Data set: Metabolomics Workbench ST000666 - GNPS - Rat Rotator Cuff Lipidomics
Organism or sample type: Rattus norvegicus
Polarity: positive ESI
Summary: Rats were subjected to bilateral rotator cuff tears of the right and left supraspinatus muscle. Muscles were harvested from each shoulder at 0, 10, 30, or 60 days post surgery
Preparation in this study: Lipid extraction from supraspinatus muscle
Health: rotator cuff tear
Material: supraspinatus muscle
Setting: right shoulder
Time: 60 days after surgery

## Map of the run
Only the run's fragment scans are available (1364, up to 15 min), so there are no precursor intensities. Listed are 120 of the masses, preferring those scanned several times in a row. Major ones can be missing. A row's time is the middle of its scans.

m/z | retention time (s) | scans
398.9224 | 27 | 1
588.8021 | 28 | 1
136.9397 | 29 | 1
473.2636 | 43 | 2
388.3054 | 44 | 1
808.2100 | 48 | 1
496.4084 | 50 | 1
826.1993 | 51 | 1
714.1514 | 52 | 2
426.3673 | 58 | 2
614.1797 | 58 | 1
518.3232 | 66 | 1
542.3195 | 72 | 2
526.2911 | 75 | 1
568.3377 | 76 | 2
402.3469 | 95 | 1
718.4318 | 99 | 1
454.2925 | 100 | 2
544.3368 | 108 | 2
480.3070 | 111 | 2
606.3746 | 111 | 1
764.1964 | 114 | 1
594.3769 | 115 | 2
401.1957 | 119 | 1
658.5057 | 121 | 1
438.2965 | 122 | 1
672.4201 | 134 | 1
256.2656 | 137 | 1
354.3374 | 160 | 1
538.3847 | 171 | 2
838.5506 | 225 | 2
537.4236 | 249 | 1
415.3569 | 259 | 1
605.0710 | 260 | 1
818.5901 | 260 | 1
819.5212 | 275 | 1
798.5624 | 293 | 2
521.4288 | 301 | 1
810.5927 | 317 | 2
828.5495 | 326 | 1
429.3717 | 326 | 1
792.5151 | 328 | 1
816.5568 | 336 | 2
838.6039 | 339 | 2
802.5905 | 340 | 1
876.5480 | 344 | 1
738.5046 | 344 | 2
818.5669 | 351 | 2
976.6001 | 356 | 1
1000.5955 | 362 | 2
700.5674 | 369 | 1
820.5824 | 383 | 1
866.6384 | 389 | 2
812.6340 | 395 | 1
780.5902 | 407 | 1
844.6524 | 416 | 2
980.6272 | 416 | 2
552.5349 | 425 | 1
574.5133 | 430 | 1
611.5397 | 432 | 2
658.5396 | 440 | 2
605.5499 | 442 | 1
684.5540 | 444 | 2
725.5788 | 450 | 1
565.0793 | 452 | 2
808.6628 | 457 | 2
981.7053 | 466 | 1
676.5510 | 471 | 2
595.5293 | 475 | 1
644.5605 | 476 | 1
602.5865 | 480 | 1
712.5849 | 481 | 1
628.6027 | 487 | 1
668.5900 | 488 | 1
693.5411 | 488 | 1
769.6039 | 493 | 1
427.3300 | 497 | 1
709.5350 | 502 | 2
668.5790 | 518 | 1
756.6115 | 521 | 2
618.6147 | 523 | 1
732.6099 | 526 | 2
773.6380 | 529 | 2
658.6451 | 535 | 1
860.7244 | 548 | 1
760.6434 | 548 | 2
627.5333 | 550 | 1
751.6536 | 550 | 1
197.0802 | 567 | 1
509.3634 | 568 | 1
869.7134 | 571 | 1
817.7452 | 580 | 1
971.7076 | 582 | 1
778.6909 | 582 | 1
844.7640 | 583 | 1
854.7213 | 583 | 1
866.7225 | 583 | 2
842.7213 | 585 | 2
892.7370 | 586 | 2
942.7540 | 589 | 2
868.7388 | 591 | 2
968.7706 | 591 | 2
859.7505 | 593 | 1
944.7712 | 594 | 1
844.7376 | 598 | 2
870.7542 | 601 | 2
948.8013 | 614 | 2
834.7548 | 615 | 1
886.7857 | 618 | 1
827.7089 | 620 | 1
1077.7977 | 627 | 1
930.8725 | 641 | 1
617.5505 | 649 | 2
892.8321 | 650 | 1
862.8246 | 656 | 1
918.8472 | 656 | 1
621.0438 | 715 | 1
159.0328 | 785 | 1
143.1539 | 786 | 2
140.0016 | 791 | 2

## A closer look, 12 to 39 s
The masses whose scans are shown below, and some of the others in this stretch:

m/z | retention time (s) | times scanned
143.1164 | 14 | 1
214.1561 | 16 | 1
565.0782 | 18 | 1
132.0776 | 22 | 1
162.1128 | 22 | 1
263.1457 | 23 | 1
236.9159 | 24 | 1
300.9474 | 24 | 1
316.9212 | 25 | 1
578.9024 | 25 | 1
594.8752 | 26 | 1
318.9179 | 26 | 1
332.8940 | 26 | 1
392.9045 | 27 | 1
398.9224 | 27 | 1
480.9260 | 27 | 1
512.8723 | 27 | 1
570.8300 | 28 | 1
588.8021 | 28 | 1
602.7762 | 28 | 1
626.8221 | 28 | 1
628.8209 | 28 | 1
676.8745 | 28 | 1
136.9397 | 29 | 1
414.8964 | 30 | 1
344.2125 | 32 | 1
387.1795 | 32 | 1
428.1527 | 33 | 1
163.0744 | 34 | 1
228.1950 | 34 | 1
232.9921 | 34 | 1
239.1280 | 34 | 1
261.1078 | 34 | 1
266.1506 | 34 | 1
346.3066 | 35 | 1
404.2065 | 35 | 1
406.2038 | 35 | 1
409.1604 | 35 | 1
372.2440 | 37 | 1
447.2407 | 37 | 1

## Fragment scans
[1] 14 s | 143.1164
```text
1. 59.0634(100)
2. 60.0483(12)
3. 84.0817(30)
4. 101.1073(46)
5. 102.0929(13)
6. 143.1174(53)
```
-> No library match. No confident formula. Fragments with one fitting formula: 101.1073 C5H13N2+.

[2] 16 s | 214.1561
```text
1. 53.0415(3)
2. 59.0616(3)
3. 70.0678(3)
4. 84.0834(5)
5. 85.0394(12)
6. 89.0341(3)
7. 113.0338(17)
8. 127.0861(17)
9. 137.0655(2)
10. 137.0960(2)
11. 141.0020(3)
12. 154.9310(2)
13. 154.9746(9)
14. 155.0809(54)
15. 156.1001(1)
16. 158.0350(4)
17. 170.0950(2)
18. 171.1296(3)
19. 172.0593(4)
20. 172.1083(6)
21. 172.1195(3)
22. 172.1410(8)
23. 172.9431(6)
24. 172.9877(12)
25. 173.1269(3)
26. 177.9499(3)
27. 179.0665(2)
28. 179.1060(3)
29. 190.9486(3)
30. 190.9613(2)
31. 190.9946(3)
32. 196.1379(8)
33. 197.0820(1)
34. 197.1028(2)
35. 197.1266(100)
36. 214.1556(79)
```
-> Tentative composition C10H20N3O2+. The call may need more than this one scan.

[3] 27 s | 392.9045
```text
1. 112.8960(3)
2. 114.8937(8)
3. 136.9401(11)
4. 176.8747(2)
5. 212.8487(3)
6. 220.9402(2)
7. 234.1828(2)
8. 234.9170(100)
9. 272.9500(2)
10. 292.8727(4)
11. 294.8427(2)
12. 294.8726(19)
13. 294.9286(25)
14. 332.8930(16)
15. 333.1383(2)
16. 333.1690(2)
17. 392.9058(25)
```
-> Reads as inorganic or metal-containing ion. Estimated probability 0.65.

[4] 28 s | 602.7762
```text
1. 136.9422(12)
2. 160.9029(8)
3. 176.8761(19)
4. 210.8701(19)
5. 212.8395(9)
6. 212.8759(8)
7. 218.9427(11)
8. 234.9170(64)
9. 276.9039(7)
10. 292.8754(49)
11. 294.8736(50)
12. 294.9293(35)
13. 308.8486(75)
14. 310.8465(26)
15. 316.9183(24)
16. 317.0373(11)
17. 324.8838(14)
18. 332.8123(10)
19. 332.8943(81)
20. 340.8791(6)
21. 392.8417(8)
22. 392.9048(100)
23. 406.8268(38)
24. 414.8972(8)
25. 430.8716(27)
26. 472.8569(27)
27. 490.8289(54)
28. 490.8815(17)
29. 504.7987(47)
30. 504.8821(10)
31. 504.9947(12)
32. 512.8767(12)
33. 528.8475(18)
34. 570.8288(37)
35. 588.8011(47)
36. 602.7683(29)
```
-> Reads as inorganic or metal-containing ion. Estimated probability 0.65.

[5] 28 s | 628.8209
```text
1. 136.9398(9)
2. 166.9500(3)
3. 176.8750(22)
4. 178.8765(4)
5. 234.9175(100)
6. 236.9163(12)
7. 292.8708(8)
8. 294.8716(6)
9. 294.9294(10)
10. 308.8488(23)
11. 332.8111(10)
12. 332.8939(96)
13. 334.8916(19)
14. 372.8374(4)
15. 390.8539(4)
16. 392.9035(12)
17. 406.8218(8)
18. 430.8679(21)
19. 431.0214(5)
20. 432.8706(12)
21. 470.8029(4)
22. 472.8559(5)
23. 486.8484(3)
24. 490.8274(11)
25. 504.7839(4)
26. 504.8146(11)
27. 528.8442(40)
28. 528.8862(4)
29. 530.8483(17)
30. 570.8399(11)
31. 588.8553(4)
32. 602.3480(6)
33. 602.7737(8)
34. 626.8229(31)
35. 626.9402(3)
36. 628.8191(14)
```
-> Reads as inorganic or metal-containing ion. Estimated probability 0.65.

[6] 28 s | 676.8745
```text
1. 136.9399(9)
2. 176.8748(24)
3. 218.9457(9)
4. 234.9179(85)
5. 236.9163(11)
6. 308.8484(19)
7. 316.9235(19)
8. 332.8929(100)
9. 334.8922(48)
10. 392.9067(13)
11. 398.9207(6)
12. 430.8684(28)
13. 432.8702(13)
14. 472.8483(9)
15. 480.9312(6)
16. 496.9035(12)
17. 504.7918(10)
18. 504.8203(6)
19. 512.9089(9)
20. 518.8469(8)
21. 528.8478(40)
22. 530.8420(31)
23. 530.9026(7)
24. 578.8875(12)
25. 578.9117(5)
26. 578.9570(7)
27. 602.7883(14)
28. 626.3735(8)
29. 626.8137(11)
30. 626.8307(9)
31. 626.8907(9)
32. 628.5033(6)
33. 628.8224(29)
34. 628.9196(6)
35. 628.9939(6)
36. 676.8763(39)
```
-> Reads as inorganic or metal-containing ion. Estimated probability 0.65.

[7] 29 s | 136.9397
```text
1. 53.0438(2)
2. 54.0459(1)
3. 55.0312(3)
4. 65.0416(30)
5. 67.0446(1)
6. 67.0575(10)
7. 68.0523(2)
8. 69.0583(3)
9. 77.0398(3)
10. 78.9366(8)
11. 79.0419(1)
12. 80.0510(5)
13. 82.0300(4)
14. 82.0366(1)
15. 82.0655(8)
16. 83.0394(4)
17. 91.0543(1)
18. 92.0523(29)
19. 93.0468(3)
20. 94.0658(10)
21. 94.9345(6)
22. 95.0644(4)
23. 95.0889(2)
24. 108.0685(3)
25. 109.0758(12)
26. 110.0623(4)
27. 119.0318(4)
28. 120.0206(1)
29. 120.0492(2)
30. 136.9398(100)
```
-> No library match. No confident formula.

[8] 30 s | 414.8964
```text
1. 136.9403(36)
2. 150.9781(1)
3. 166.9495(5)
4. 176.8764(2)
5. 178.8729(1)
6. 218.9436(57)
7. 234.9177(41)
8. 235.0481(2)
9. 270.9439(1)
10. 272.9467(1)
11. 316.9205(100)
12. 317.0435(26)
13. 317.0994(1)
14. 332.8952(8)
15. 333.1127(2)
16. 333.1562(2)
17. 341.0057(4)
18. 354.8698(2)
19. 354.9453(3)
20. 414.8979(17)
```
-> Reads as inorganic or metal-containing ion. Estimated probability 0.80.

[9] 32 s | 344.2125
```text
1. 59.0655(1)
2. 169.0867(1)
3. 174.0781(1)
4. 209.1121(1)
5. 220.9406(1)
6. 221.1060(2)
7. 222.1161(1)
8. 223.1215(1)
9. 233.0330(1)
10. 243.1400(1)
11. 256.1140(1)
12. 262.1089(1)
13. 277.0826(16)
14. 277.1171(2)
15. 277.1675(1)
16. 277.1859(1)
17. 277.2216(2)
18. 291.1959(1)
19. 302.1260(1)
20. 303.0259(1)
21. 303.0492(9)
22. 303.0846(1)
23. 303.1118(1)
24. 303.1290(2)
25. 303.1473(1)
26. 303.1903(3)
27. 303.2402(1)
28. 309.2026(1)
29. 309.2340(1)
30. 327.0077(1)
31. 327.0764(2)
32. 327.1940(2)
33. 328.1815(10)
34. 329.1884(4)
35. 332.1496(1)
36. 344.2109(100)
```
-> Tentative composition C23H26N3+.

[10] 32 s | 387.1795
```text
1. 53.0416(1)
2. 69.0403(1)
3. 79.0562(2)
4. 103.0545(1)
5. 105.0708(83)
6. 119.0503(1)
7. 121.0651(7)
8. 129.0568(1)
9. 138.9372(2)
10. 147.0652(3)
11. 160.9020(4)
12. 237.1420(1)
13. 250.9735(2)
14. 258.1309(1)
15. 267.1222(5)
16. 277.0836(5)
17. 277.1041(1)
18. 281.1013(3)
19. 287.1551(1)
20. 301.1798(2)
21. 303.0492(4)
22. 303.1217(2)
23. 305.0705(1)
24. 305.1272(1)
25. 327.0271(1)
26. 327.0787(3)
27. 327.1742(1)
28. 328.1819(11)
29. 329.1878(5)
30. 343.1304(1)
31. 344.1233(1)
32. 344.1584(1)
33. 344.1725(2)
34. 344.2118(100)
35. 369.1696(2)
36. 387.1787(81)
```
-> Tentative composition C22H27O6+. A better scan would help confirm this.

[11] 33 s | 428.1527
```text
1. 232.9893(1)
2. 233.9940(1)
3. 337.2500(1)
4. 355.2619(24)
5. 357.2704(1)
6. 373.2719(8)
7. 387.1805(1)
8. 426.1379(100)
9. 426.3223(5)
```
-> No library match. Formula candidates: C23H26NO5S+, score 0.14.

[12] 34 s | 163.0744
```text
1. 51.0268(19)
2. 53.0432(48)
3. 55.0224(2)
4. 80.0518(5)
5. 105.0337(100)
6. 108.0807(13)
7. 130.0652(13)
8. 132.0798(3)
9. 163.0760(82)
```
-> Tentative composition C10H11O2+. May be an in-source fragment. Estimated probability 0.89.
Peak assignments: 163.0760 C10H11O2+ (precursor) | 105.0337 C7H5O+ (C3H6O lost)

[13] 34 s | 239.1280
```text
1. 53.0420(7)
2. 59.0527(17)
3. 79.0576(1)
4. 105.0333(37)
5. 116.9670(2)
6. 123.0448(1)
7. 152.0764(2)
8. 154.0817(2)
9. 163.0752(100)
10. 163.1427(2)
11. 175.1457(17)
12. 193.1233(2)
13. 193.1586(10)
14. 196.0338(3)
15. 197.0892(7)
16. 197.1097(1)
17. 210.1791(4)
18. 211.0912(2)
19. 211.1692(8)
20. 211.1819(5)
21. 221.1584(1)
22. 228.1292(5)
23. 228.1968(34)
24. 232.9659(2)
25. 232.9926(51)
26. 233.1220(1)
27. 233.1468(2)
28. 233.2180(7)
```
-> C13H19O4+; most likely C13H18O4 as [M+H]+. No structure assigned. Estimated probability 0.92. Likely class: Benzene and substituted derivatives. A better scan would help confirm this.
Chance of each structure for C13H18O4 [M+H]+: 0.16 1-(2-hydroxypropoxy)propan-2-yl benzoate, CC(O)COCC(C)OC(=O)c1ccccc1 | 0.05 1-(1-hydroxypropan-2-yloxy)propan-2-yl benzoate, CC(CO)OCC(C)OC(=O)c1ccccc1 | 0.03 2-(2-hydroxypropoxy)propyl benzoate, CC(O)COC(C)COC(=O)c1ccccc1 | 0.03 3-(3-hydroxypropoxy)propyl benzoate, O=C(OCCCOCCCO)c1ccccc1 | 0.73 something else
Peak assignments: 163.0752 C10H11O2+ (C3H8O2 lost) | 105.0333 C7H5O+

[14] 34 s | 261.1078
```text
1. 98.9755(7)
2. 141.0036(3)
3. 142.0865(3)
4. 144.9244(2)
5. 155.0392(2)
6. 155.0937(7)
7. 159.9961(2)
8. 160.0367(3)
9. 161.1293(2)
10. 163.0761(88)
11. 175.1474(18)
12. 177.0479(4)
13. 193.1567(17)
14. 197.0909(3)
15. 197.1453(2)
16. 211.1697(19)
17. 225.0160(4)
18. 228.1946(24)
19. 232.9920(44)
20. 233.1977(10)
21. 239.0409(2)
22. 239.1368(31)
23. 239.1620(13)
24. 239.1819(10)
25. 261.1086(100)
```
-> Tentative composition C13H18NaO4+. Another ion of the same compound would help confirm this.

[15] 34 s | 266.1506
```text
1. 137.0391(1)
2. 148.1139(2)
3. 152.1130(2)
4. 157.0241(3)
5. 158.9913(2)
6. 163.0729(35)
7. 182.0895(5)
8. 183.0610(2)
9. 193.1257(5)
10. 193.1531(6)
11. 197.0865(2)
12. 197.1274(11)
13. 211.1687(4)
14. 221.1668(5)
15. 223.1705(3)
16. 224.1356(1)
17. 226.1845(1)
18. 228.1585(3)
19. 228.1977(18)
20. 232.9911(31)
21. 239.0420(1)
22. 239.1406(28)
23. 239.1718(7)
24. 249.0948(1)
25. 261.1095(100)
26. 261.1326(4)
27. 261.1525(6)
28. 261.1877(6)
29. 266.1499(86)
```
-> Tentative composition C13H25KNO2+. Another ion of the same compound would help confirm this. Some main peaks are unassigned, so the spectrum may be mixed.

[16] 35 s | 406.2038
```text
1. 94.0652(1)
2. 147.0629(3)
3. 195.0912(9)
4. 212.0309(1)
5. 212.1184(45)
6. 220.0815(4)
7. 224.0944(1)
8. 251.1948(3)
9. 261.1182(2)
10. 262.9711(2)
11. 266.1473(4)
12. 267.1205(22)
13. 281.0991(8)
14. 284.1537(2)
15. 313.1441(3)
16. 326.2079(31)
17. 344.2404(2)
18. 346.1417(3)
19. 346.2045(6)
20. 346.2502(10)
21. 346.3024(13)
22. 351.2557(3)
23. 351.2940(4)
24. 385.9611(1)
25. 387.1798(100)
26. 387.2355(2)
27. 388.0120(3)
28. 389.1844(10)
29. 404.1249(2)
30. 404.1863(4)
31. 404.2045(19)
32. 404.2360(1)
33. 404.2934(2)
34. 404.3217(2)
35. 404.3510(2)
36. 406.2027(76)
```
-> Tentative composition C26H24N5+. A better scan would help confirm this. Some main peaks are unassigned, so the spectrum may be mixed.

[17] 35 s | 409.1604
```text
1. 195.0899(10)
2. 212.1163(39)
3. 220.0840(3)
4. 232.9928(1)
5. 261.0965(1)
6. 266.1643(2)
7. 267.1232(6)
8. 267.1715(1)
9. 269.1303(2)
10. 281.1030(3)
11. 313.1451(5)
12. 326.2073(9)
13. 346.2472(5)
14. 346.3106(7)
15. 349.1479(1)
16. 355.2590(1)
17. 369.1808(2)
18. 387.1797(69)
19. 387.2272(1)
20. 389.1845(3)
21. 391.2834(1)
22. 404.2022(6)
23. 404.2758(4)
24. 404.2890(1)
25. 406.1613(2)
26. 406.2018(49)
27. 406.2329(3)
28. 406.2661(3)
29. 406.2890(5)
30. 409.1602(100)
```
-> Tentative composition C22H26NaO6+. Another ion of the same compound would help confirm this.

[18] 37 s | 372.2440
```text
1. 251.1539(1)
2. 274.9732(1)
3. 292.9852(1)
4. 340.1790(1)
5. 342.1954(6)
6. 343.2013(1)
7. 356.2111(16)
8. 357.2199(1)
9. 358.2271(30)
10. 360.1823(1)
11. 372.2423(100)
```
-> Tentatively Gentian violet cation, CN(C)c1ccc(C(=C2C=CC(=[N+](C)C)C=C2)c2ccc(N(C)C)cc2)cc1 (C25H30N3, [M]+). Estimated probability 0.64.
Chance of each structure: 0.64 Gentian violet cation, CN(C)c1ccc(C(=C2C=CC(=[N+](C)C)C=C2)c2ccc(N(C)C)cc2)cc1 as [M]+ | 0.10 methylrosaniline, CN(C)c1ccc(C(O)(c2ccc(N(C)C)cc2)c2ccc(N(C)C)cc2)cc1 as [M+H-H2O]+ | 0.26 something else
Peak assignments: 372.2423 C25H30N3+ (precursor) | 358.2271 C24H28N3+ (CH2 lost) | 356.2111 C24H26N3+ (CH4 lost) | 342.1954 C23H24N3+ (C2H6 lost)

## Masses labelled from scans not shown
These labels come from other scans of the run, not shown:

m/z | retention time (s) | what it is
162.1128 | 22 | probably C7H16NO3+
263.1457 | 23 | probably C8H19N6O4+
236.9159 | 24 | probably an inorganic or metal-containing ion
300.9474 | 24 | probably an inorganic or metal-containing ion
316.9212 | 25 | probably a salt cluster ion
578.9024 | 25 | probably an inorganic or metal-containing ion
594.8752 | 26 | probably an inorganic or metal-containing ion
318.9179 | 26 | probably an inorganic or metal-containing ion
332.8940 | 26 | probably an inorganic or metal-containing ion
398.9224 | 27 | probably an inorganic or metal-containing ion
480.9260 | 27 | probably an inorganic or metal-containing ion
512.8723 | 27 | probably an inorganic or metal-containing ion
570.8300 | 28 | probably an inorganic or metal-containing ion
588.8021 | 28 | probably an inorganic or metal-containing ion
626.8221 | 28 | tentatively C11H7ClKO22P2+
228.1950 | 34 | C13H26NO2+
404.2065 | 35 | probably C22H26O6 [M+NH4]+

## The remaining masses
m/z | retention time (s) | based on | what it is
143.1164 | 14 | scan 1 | unlabelled
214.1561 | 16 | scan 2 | tentatively C10H20N3O2+
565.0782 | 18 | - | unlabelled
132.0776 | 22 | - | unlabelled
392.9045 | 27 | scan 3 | probably an inorganic or metal-containing ion
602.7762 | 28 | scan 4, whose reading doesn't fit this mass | unlabelled
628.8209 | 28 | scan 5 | probably an inorganic or metal-containing ion
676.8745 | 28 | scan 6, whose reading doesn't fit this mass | unlabelled
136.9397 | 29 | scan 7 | unlabelled
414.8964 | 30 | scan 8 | probably an inorganic or metal-containing ion
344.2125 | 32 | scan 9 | tentatively C23H26N3+
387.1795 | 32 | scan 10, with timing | probably [M+H]+ of the molecule that gives 404.2065 (C22H26O6)
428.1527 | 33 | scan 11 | unlabelled
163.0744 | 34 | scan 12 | tentatively C10H11O2+
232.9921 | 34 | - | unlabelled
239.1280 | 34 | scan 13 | probably C13H18O4 [M+H]+
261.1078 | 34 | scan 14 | tentatively C13H18NaO4+
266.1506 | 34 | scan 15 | tentatively C13H25KNO2+ (the spectrum may be mixed)
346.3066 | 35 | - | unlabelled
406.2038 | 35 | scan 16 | tentatively C26H24N5+ (the spectrum may be mixed)
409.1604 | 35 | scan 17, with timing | probably [M+Na]+ of the molecule that gives 404.2065 (C22H26O6)
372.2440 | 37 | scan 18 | tentatively Gentian violet cation, C25H30N3 [M]+, usually a lab contaminant
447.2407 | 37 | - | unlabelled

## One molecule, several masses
- At 35 s, 3 masses probably come from one molecule, C22H26O6: 404.2065 [M+NH4]+, 387.1795 [M+H]+ and 409.1604 [M+Na]+.